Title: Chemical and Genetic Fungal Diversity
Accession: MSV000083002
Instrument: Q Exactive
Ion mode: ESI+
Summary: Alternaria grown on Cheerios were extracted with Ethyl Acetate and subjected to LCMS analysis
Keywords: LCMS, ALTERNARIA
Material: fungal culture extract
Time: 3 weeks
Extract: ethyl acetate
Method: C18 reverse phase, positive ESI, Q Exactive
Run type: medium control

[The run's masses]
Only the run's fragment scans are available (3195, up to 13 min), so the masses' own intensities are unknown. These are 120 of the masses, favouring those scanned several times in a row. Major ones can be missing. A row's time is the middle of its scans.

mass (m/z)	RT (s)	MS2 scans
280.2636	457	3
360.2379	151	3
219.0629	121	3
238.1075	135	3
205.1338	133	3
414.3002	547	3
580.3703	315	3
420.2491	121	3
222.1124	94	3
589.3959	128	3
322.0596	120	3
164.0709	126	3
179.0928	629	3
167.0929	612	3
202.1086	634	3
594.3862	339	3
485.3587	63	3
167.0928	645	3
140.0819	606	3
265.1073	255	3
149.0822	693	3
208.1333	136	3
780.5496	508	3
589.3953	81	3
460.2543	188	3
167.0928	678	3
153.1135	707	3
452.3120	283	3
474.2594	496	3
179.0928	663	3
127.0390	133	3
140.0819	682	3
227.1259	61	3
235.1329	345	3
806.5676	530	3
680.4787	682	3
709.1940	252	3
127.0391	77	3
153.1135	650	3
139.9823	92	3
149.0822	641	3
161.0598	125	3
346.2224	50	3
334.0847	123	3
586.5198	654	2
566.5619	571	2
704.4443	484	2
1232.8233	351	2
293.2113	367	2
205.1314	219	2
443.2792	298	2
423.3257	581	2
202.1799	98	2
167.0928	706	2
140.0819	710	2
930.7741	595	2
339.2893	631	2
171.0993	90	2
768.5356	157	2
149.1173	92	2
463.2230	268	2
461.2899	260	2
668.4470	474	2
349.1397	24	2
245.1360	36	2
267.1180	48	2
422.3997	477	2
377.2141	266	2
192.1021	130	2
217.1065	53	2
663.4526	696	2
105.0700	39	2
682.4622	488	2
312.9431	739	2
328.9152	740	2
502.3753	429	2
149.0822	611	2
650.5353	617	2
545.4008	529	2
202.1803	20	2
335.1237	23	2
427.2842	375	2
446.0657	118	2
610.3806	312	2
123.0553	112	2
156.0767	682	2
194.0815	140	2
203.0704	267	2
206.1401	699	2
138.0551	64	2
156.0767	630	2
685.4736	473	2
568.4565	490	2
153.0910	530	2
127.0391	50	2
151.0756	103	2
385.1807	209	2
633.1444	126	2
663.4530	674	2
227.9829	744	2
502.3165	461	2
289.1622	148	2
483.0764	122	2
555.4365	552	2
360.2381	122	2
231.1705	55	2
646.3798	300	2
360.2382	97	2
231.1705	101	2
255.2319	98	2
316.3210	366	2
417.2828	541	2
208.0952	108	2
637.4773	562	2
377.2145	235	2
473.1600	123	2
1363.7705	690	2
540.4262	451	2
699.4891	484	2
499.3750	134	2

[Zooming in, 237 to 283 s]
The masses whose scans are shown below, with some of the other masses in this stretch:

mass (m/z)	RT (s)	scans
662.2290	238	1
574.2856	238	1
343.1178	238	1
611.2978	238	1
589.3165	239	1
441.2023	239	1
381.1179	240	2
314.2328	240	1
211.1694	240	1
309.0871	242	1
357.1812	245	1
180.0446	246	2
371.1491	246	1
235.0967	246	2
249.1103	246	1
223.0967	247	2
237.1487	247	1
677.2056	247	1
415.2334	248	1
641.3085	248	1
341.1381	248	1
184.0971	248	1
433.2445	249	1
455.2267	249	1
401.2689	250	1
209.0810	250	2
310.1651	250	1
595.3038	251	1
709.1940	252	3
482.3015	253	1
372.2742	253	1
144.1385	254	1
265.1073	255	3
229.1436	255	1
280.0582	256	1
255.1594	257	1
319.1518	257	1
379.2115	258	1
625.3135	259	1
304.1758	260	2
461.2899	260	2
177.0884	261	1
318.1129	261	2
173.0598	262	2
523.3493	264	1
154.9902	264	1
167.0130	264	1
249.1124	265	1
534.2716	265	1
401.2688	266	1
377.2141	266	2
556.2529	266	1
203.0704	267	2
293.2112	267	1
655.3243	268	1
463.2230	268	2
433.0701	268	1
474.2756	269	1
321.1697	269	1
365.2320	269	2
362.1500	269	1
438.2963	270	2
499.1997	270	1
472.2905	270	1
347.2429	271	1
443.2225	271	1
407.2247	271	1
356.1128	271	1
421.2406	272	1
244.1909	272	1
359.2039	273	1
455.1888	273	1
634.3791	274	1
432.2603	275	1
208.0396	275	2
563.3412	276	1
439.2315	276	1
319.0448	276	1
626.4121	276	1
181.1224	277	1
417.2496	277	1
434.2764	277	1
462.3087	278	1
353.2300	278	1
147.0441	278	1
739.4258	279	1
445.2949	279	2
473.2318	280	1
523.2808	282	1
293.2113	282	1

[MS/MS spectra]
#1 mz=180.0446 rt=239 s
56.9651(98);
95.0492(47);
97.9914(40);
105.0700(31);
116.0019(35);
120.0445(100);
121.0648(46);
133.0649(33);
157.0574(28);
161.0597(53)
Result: Small ions: 105.0700 C8H9+. Formula: undetermined. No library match.

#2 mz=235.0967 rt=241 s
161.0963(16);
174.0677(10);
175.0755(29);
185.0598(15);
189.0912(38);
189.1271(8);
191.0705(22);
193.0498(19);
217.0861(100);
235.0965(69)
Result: Ion C13H15O4+, likely [M+H]+ of C13H14O4; structure open. Confidence 0.83.
Peak formulas, by exact mass: m/z 235.0965 C13H15O4+ (precursor) | m/z 217.0861 C13H13O3+ (H2O lost) | m/z 193.0498 C10H9O4+ (C3H6 lost) | m/z 191.0705 C11H11O3+ (C2H4O lost) | m/z 189.0912 C12H13O2+ (CH2O2 lost) | m/z 185.0598 C12H9O2+ | m/z 175.0755 C11H11O2+ (C2H4O2 lost) | m/z 161.0963 C11H13O+ (C2H2O3 lost)

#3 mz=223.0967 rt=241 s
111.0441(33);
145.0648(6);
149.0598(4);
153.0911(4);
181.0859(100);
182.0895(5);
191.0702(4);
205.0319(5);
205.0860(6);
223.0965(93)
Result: Composition C12H15O4+; not identified further. Confidence 1.00.
Peak formulas, by exact mass: m/z 223.0965 C12H15O4+ (precursor) | m/z 205.0860 C12H13O3+ (H2O lost) | m/z 181.0859 C10H13O3+ (C2H2O lost) | m/z 149.0598 C9H9O2+ (C3H6O2 lost) | m/z 145.0648 C10H9O+ (C2H6O3 lost) | m/z 111.0441 C6H7O2+ (C6H8O2 lost)

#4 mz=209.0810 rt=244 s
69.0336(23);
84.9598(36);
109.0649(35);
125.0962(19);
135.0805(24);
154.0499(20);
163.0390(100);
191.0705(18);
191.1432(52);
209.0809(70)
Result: Ion C11H13O4+, likely [M+H]+ of C11H12O4; structure open. Confidence 0.98.
Peak formulas, by exact mass: m/z 209.0809 C11H13O4+ (precursor) | m/z 191.0705 C11H11O3+ (H2O lost) | m/z 163.0390 C9H7O3+ (C2H6O lost) | m/z 135.0805 C9H11O+ (C2H2O3 lost) | m/z 125.0962 C8H13O+ (C3O3 lost) | m/z 109.0649 C7H9O+ (C4H4O3 lost) | m/z 69.0336 C4H5O+ (C7H8O3 lost)
Ranked candidates for C11H12O4 [M+H]+: 0.28 Ethyl caffeate, CCOC(=O)C=Cc1ccc(O)c(O)c1 | 0.07 ethyl (E)-3-(2,5-dihydroxyphenyl)prop-2-enoate, CCOC(=O)C=Cc1cc(O)ccc1O | 0.65 something else

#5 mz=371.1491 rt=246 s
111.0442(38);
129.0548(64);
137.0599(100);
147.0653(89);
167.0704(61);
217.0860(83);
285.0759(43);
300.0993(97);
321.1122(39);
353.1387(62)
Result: Level 4: C21H23O6+.
Peak formulas, by exact mass: m/z 353.1387 C21H21O5+ (H2O lost) | m/z 321.1122 C20H17O4+ | m/z 300.0993 C17H16O5+• | m/z 285.0759 C16H13O5+ (C5H10O lost) | m/z 217.0860 C13H13O3+ (C8H10O3 lost) | m/z 167.0704 C9H11O3+ | m/z 147.0653 C6H11O4+ | m/z 137.0599 C8H9O2+ | m/z 129.0548 C6H9O3+ | m/z 111.0442 C6H7O2+

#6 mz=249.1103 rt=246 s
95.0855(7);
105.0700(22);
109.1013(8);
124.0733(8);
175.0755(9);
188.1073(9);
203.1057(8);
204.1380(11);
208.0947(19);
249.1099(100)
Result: Ion C12H18NaO4+, likely [M+Na]+ of C12H18O4; structure open. This scan alone may not settle the call. Confidence 0.87.
Peak formulas, by exact mass: m/z 249.1099 C12H18NaO4+ (precursor) | m/z 175.0755 C11H11O2+ | m/z 109.1013 C8H13+ (C4H5NaO4 lost) | m/z 105.0700 C8H9+ (C4H9NaO4 lost) | m/z 95.0855 C7H11+ (C5H7NaO4 lost)

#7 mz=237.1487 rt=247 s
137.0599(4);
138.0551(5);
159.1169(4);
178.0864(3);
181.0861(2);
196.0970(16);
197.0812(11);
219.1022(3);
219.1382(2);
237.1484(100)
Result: Best ion formula, uncertain: C14H21O3+.

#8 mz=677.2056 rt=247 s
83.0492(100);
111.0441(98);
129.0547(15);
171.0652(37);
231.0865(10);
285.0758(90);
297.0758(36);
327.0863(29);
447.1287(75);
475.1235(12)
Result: Ion C32H37O16+, likely [M+H]+ of C32H36O16; structure open. Confidence 0.98. Likely class: Flavonoids.
Peak formulas, by exact mass: m/z 475.1235 C23H23O11+ | m/z 447.1287 C22H23O10+ | m/z 327.0863 C18H15O6+ | m/z 297.0758 C17H13O5+ | m/z 285.0758 C16H13O5+ | m/z 231.0865 C10H15O6+ | m/z 171.0652 C8H11O4+ | m/z 129.0547 C6H9O3+ | m/z 111.0441 C6H7O2+ | m/z 83.0492 C5H7O+

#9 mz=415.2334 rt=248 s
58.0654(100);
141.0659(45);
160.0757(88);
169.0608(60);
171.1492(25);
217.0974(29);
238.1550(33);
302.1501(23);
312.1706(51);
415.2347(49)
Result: [M+H]+ of C22H30N4O4; a weak lead is Tentoxin, CC(C)CC1NC(=O)C(C)N(C)C(=O)CNC(=O)C(=Cc2ccccc2)N(C)C1=O or something close to it. Confidence 0.67. Likely class: Carboxylic acids and derivatives.
Peak formulas, by exact mass: m/z 415.2347 C22H31N4O4+ (precursor) | m/z 312.1706 C18H22N3O2+ (C4H9NO2 lost) | m/z 302.1501 C16H20N3O3+ (C6H11NO lost) | m/z 238.1550 C12H20N3O2+ (C10H11NO2 lost) | m/z 217.0974 C12H13N2O2+ (C10H18N2O2 lost) | m/z 171.1492 C9H19N2O+ | m/z 169.0608 C7H9N2O3+ | m/z 160.0757 C10H10NO+ | m/z 141.0659 C6H9N2O2+ | m/z 58.0654 C3H8N+

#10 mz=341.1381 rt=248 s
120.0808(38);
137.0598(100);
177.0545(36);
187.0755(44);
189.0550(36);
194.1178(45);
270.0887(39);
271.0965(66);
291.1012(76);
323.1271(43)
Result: Neutral losses: H2O to 323.1271. Small ions: 120.0808 C8H10N+. Possible markers: 120.0808 (phenylalanine immonium). Tentative formulas, best first: C12H25N2O7S+, score 0.17. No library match.

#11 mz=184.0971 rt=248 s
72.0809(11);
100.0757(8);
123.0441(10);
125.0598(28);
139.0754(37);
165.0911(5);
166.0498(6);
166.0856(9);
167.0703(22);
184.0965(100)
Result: Composition C9H14NO3+; not identified further. Confidence 1.00.
Peak formulas, by exact mass: m/z 184.0965 C9H14NO3+ (precursor) | m/z 167.0703 C9H11O3+ (NH3 lost) | m/z 166.0856 C9H12NO2+ (H2O lost) | m/z 139.0754 C8H11O2+ (CH3NO lost) | m/z 125.0598 C7H9O2+ (C2H5NO lost) | m/z 123.0441 C7H7O2+ (C2H7NO lost) | m/z 100.0757 C5H10NO+ (C4H4O2 lost) | m/z 72.0809 C4H10N+ (C5H4O3 lost)

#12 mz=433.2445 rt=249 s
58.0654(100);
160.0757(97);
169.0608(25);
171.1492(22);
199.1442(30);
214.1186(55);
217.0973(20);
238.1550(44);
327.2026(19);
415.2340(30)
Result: [M+H]+ of C22H32N4O5; a weak lead is CC(C)CC1NC(=O)C(C)N(C)C(=O)CNC(=O)C(C(O)c2ccccc2)N(C)C1=O or something close to it. Confidence 0.66. Likely class: Carboxylic acids and derivatives.
Peak formulas, by exact mass: m/z 415.2340 C22H31N4O4+ (H2O lost) | m/z 327.2026 C15H27N4O4+ (C7H6O lost) | m/z 238.1550 C12H20N3O2+ (C10H13NO3 lost) | m/z 217.0973 C12H13N2O2+ | m/z 214.1186 C9H16N3O3+ | m/z 199.1442 C10H19N2O2+ | m/z 171.1492 C9H19N2O+ | m/z 169.0608 C7H9N2O3+ | m/z 160.0757 C10H10NO+ | m/z 58.0654 C3H8N+

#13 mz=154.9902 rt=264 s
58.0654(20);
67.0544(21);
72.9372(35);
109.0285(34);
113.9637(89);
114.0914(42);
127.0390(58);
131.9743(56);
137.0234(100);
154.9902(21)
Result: Probably not a sample metabolite as such: iron adduct ion, FeC4H7N2O+. Confidence 0.93.

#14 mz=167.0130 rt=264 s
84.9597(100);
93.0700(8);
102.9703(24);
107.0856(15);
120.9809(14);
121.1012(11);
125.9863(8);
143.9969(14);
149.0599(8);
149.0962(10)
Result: Probably not a sample metabolite as such: calcium adduct ion, CaC5H7N2O2+. Confidence 0.52.

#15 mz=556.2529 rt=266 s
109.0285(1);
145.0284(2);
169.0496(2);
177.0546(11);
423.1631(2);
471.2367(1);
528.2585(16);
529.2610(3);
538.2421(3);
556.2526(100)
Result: Ion C29H35N5NaO5+, likely [M+Na]+ of C29H35N5O5; structure open. Confidence 0.92. Likely class: Carboxylic acids and derivatives. This scan alone may not settle the call.
Peak formulas, by exact mass: m/z 556.2526 C29H35N5NaO5+ (precursor) | m/z 538.2421 C29H33N5NaO4+ (H2O lost) | m/z 528.2585 C28H35N5NaO4+ (CO lost) | m/z 471.2367 C26H32N4NaO3+ (C3H3NO2 lost) | m/z 423.1631 C20H24N4NaO5+ (C9H11N lost) | m/z 177.0546 C10H9O3+ | m/z 169.0496 C8H9O4+ | m/z 145.0284 C9H5O2+ | m/z 109.0285 C6H5O2+

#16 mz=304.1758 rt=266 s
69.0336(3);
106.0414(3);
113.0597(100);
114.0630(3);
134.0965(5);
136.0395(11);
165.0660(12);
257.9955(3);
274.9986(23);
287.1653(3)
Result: [M+NH4]+ of C14H22O6; a weak lead is C=C(C)C(=O)OCCOCCOCCOC(=O)C(=C)C or something close to it. Confidence 0.52. Likely class: Carboxylic acids and derivatives.
Peak formulas, by exact mass: m/z 113.0597 C6H9O2+ (C8H17NO4 lost)
Ranked candidates for C14H22O6 [M+NH4]+: 0.45 C=C(C)C(=O)OCCOCCOCCOC(=O)C(=C)C | 0.55 something else

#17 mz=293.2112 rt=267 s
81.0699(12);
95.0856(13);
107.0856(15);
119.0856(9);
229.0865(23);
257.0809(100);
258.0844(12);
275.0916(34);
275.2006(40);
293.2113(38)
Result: Composition C18H29O3+; not identified further. Much of the strong signal is not assigned to this ion.

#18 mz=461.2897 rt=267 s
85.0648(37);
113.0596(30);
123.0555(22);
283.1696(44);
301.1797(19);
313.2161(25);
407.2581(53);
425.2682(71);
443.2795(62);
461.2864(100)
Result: Neutral losses: H2O to 443.2795, 2 H2O to 425.2682, 3 H2O to 407.2581. Small ions: 123.0555 C6H7N2O+, 113.0596 C6H9O2+, 85.0648 C5H9O+. Formula: undetermined. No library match.

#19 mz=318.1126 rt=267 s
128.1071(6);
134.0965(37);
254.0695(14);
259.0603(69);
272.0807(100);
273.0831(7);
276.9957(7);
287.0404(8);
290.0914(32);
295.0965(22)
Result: Small ions: 134.0965 C9H12N+, 128.1071 C7H14NO+. Formula: undetermined. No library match.

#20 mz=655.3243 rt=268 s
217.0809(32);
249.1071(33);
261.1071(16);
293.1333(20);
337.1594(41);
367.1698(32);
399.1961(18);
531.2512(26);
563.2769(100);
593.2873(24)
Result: Formula: undetermined. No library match.

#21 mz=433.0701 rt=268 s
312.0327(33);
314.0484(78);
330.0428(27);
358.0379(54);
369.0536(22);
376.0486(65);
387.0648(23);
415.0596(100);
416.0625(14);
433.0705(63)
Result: Probably not a sample metabolite as such: iron adduct ion, FeC18H21N2O7+. Confidence 0.57.

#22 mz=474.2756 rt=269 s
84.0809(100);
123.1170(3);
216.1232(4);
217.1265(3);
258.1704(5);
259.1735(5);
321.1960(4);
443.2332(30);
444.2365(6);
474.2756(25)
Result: Best ion formula, uncertain: C29H36N3O3+. Confidence 0.51.
Peak formulas, by exact mass: m/z 474.2756 C29H36N3O3+ (precursor) | m/z 443.2332 C28H31N2O3+ (CH5N lost) | m/z 84.0809 C5H10N+

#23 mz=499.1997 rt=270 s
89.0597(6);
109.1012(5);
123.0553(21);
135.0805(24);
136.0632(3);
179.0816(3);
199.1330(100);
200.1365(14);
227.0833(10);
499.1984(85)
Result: Best ion formula, uncertain: C28H27N4O5+. This scan alone may not settle the call.

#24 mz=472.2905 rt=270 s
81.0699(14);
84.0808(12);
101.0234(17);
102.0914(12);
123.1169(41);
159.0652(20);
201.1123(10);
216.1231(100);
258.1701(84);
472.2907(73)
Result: Best ion formula, uncertain: C24H42NO8+. This scan alone may not settle the call. Confidence 0.78.
Peak formulas, by exact mass: m/z 472.2907 C24H42NO8+ (precursor) | m/z 258.1701 C13H24NO4+ | m/z 216.1231 C10H18NO4+ | m/z 201.1123 C10H17O4+ | m/z 159.0652 C7H11O4+ | m/z 123.1169 C9H15+ | m/z 102.0914 C5H12NO+ | m/z 101.0234 C4H5O3+ | m/z 84.0808 C5H10N+ | m/z 81.0699 C6H9+

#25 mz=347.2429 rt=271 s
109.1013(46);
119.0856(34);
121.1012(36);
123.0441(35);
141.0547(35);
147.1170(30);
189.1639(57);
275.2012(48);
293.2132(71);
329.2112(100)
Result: Ion C18H35O6+, likely [M+H]+ of C18H34O6; structure open. Confidence 0.86.
Peak formulas, by exact mass: m/z 275.2012 C18H27O2+ | m/z 189.1639 C14H21+ | m/z 147.1170 C11H15+ | m/z 141.0547 C7H9O3+ | m/z 123.0441 C7H7O2+ | m/z 121.1012 C9H13+ | m/z 119.0856 C9H11+ | m/z 109.1013 C8H13+

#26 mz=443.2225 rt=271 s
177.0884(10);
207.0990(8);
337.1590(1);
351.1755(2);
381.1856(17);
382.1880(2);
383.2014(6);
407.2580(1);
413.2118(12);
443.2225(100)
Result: [M+Na]+ of C16H32N6O7; a weak lead is COCOCN(COC)c1nc(N(COC)COC)nc(N(COC)COC)n1 or something close to it. Confidence 0.52.
Peak formulas, by exact mass: m/z 443.2225 C16H32N6NaO7+ (precursor) | m/z 413.2118 C15H30N6NaO6+ (CH2O lost) | m/z 383.2014 C14H28N6NaO5+ (C2H4O2 lost) | m/z 381.1856 C14H26N6NaO5+ (C2H6O2 lost) | m/z 351.1755 C13H24N6NaO4+ (C3H8O3 lost) | m/z 337.1590 C12H22N6NaO4+ (C4H10O3 lost)
Ranked candidates for C16H32N6O7 [M+Na]+: 0.20 COCOCN(COC)c1nc(N(COC)COC)nc(N(COC)COC)n1 | 0.04 COCN(COC)c1nc(N(COC)COC)nc(N(COC)COCCO)n1 (in silico) | 0.76 something else

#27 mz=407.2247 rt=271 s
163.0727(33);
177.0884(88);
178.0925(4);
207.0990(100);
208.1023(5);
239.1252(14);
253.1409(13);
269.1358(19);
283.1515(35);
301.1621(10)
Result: Ion C15H31N6O7+, likely [M+H]+ of C15H30N6O7; structure open. Confidence 0.75.
Peak formulas, by exact mass: m/z 301.1621 C11H21N6O4+ (C4H10O3 lost) | m/z 207.0990 C8H11N6O+ | m/z 177.0884 C7H9N6+ | m/z 163.0727 C6H7N6+
Ranked candidates for C15H30N6O7 [M+H]+: 0.49 COCOCN(COC)c1nc(N(CO)COC)nc(N(COC)COC)n1 | 0.51 something else

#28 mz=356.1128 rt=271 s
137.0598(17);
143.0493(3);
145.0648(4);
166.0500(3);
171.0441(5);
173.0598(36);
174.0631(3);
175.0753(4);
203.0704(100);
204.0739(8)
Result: Level 3: C19H17NO6 | [M+H]+ | COc1cc(C=CC=CC(=O)Nc2ccc(O)cc2C(=O)O)ccc1O or isomer.
Peak formulas, by exact mass: m/z 203.0704 C12H11O3+ (C7H7NO3 lost) | m/z 175.0753 C11H11O2+ (C8H7NO4 lost) | m/z 171.0441 C11H7O2+ (C8H11NO4 lost) | m/z 143.0493 C10H7O+

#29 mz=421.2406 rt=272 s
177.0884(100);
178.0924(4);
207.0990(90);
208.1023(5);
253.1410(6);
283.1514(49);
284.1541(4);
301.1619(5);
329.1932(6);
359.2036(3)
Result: Elutes with scan 26, and the two masses fit one molecule, C16H32N6O7, as [M+Na]+ there and [M+H]+ here. Likely COCOCN(COC)c1nc(N(COC)COC)nc(N(COC)COC)n1 (C16H32N6O7, [M+H]+). Confidence 0.76. Likely class: Organonitrogen compounds.
Peak formulas, by exact mass: m/z 329.1932 C13H25N6O4+ (C3H8O3 lost) | m/z 301.1619 C11H21N6O4+ (C5H12O3 lost) | m/z 207.0990 C8H11N6O+ | m/z 177.0884 C7H9N6+
Ranked candidates for C16H32N6O7 [M+H]+: 0.76 COCOCN(COC)c1nc(N(COC)COC)nc(N(COC)COC)n1 | 0.24 something else

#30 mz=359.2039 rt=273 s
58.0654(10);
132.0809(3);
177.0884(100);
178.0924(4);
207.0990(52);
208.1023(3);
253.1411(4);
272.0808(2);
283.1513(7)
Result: Composition C14H27N6O5+; not identified further. Confidence 0.97. Likely class: Organonitrogen compounds.
Peak formulas, by exact mass: m/z 283.1513 C11H19N6O3+ (C3H8O2 lost) | m/z 177.0884 C7H9N6+ | m/z 58.0654 C3H8N+

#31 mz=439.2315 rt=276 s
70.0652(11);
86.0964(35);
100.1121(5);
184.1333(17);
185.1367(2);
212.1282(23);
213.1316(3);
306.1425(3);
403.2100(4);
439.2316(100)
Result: Best ion formula, uncertain: C22H32N4NaO4+. Confidence 0.51.
Peak formulas, by exact mass: m/z 439.2316 C22H32N4NaO4+ (precursor) | m/z 306.1425 C13H21N3NaO4+ (C9H11N lost) | m/z 212.1282 C11H18NO3+ | m/z 184.1333 C10H18NO2+ | m/z 100.1121 C6H14N+ | m/z 86.0964 C5H12N+ | m/z 70.0652 C4H8N+

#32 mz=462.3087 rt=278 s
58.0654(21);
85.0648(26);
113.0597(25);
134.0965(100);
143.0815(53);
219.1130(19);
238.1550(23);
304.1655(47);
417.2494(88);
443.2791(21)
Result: Small ions: 143.0815 C6H11N2O2+, 134.0965 C9H12N+, 113.0597 C6H9O2+, 85.0648 C5H9O+, 58.0654 C3H8N+. Formula: undetermined. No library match.

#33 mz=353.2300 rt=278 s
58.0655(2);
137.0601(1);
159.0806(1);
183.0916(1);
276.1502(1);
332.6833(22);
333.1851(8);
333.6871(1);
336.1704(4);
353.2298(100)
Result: Best ion formula, uncertain: C18H34NaO5+. This scan alone may not settle the call.

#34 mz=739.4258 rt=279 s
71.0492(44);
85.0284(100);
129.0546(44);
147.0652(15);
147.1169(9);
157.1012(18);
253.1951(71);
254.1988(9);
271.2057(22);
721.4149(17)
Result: [M+H]+ of C39H62O13; a weak lead is CC1OC(OC2C(OC3CCC4(C)C(=CCC5C4CCC4(C)C5CC5OC6(CCC(CO)CO6)C(C)C54)C3)OC(CO)C(O)C2O)C(O)C(O)C1O or something close to it. Confidence 0.52. Likely class: Steroids and steroid derivatives.
Peak formulas, by exact mass: m/z 721.4149 C39H61O12+ (H2O lost) | m/z 271.2057 C19H27O+ | m/z 253.1951 C19H25+ | m/z 157.1012 C12H13+ | m/z 147.1169 C11H15+ | m/z 147.0652 C6H11O4+ | m/z 129.0546 C6H9O3+ | m/z 85.0284 C4H5O2+ | m/z 71.0492 C4H7O+

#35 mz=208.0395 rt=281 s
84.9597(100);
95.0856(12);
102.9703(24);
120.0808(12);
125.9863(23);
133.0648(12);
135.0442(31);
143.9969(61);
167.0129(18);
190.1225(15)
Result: Formula: undetermined. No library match.

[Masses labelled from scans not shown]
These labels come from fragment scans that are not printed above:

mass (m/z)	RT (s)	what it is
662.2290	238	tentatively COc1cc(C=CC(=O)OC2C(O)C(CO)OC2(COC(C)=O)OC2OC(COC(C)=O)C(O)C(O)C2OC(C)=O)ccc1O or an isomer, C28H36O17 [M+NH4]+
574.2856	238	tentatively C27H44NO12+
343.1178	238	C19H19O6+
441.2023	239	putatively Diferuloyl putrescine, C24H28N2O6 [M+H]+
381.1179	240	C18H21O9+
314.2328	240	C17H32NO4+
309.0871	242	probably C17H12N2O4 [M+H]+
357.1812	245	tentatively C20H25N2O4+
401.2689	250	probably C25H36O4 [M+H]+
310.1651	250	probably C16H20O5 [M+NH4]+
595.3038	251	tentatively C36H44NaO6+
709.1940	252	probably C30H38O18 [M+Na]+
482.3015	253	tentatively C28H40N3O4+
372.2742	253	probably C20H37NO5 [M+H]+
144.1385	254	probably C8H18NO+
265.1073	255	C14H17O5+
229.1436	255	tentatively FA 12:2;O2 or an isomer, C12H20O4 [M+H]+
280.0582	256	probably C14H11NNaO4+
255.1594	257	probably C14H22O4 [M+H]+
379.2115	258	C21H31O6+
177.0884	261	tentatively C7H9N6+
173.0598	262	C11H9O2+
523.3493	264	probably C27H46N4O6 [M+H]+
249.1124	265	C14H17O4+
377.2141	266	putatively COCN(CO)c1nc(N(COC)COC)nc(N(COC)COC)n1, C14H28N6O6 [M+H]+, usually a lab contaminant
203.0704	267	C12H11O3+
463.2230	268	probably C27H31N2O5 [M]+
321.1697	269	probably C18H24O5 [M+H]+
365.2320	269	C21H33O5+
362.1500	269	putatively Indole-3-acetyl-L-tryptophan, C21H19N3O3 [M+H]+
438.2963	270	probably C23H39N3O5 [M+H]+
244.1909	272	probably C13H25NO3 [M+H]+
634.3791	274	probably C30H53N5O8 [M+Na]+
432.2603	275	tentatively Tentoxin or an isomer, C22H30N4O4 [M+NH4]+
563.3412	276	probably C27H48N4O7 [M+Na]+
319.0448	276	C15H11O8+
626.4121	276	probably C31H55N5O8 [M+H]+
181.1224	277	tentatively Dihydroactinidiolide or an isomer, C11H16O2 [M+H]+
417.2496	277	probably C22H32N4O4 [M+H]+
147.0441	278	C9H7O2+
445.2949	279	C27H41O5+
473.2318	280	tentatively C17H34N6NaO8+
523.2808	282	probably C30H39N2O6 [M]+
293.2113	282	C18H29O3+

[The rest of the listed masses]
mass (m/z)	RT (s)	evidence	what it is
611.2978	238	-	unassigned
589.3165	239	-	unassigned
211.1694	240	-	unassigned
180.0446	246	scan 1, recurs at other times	unassigned (perhaps background, or a peak's tail)
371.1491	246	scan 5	C21H23O6+
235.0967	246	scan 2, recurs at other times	probably C13H14O4 [M+H]+ (perhaps background, or a peak's tail)
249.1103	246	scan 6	probably C12H18O4 [M+Na]+
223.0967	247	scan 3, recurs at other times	C12H15O4+ (perhaps background, or a peak's tail)
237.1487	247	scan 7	tentatively C14H21O3+
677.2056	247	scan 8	probably C32H36O16 [M+H]+
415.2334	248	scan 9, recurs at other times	tentatively Tentoxin or an isomer, C22H30N4O4 [M+H]+ (perhaps background, or a peak's tail)
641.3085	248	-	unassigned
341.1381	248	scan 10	unassigned
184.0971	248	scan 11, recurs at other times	C9H14NO3+ (perhaps background, or a peak's tail)
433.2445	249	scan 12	tentatively CC(C)CC1NC(=O)C(C)N(C)C(=O)CNC(=O)C(C(O)c2ccccc2)N(C)C1=O or an isomer, C22H32N4O5 [M+H]+
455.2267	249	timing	probably [M+Na]+ of the molecule that gives 433.2445 (C22H32N4O5)
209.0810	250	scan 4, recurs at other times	probably C11H12O4 [M+H]+ (perhaps background, or a peak's tail)
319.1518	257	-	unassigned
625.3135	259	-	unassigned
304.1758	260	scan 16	tentatively C=C(C)C(=O)OCCOCCOCCOC(=O)C(=C)C or an isomer, C14H22O6 [M+NH4]+, usually a lab contaminant
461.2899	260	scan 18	unassigned
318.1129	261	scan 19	unassigned
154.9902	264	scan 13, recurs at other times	probably an iron adduct ion (perhaps background, or a peak's tail)
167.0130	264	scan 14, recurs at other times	probably a calcium adduct ion (perhaps background, or a peak's tail)
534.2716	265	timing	probably [M+H]+ of the molecule that gives 556.2529 (C29H35N5O5)
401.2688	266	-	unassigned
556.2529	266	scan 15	probably C29H35N5O5 [M+Na]+
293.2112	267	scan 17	probably C18H29O3+ (the spectrum may be mixed)
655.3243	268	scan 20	unassigned
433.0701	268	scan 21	probably an iron adduct ion
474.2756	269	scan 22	tentatively C29H36N3O3+
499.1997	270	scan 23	tentatively C28H27N4O5+
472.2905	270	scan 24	tentatively C24H42NO8+
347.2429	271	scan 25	probably C18H34O6 [M+H]+
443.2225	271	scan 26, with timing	probably [M+Na]+ of the molecule that gives 421.2406 (likely COCOCN(COC)c1nc(N(COC)COC)nc(N(COC)COC)n1), usually a lab contaminant
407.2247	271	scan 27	probably C15H30N6O7 [M+H]+
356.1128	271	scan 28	tentatively COc1cc(C=CC=CC(=O)Nc2ccc(O)cc2C(=O)O)ccc1O or an isomer, C19H17NO6 [M+H]+
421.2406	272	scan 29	likely COCOCN(COC)c1nc(N(COC)COC)nc(N(COC)COC)n1, C16H32N6O7 [M+H]+, usually a lab contaminant
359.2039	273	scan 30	C14H27N6O5+
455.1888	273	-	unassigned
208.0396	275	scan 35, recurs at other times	unassigned (perhaps background, or a peak's tail)
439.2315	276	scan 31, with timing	probably [M+Na]+ of the molecule that gives 417.2496 (C22H32N4O4)
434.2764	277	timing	probably [M+NH4]+ of the molecule that gives 417.2496 (C22H32N4O4)
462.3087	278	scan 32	unassigned
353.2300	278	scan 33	tentatively C18H34NaO5+
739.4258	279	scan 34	tentatively CC1OC(OC2C(OC3CCC4(C)C(=CCC5C4CCC4(C)C5CC5OC6(CCC(CO)CO6)C(C)C54)C3)OC(CO)C(O)C2O)C(O)C(O)C1O or an isomer, C39H62O13 [M+H]+

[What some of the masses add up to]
- At 249 s, 2 masses probably come from one molecule, tentatively CC(C)CC1NC(=O)C(C)N(C)C(=O)CNC(=O)C(C(O)c2ccccc2)N(C)C1=O or an isomer (C22H32N4O5): 433.2445 [M+H]+ and 455.2267 [M+Na]+.
- At 266 s, 2 masses probably come from one molecule, C29H35N5O5: 556.2529 [M+Na]+ and 534.2716 [M+H]+.
- At 272 s, 2 masses probably come from one molecule, likely COCOCN(COC)c1nc(N(COC)COC)nc(N(COC)COC)n1 (C16H32N6O7), usually a lab contaminant: 421.2406 [M+H]+ and 443.2225 [M+Na]+.
- At 277 s, 3 masses probably come from one molecule, C22H32N4O4: 417.2496 [M+H]+, 439.2315 [M+Na]+ and 434.2764 [M+NH4]+.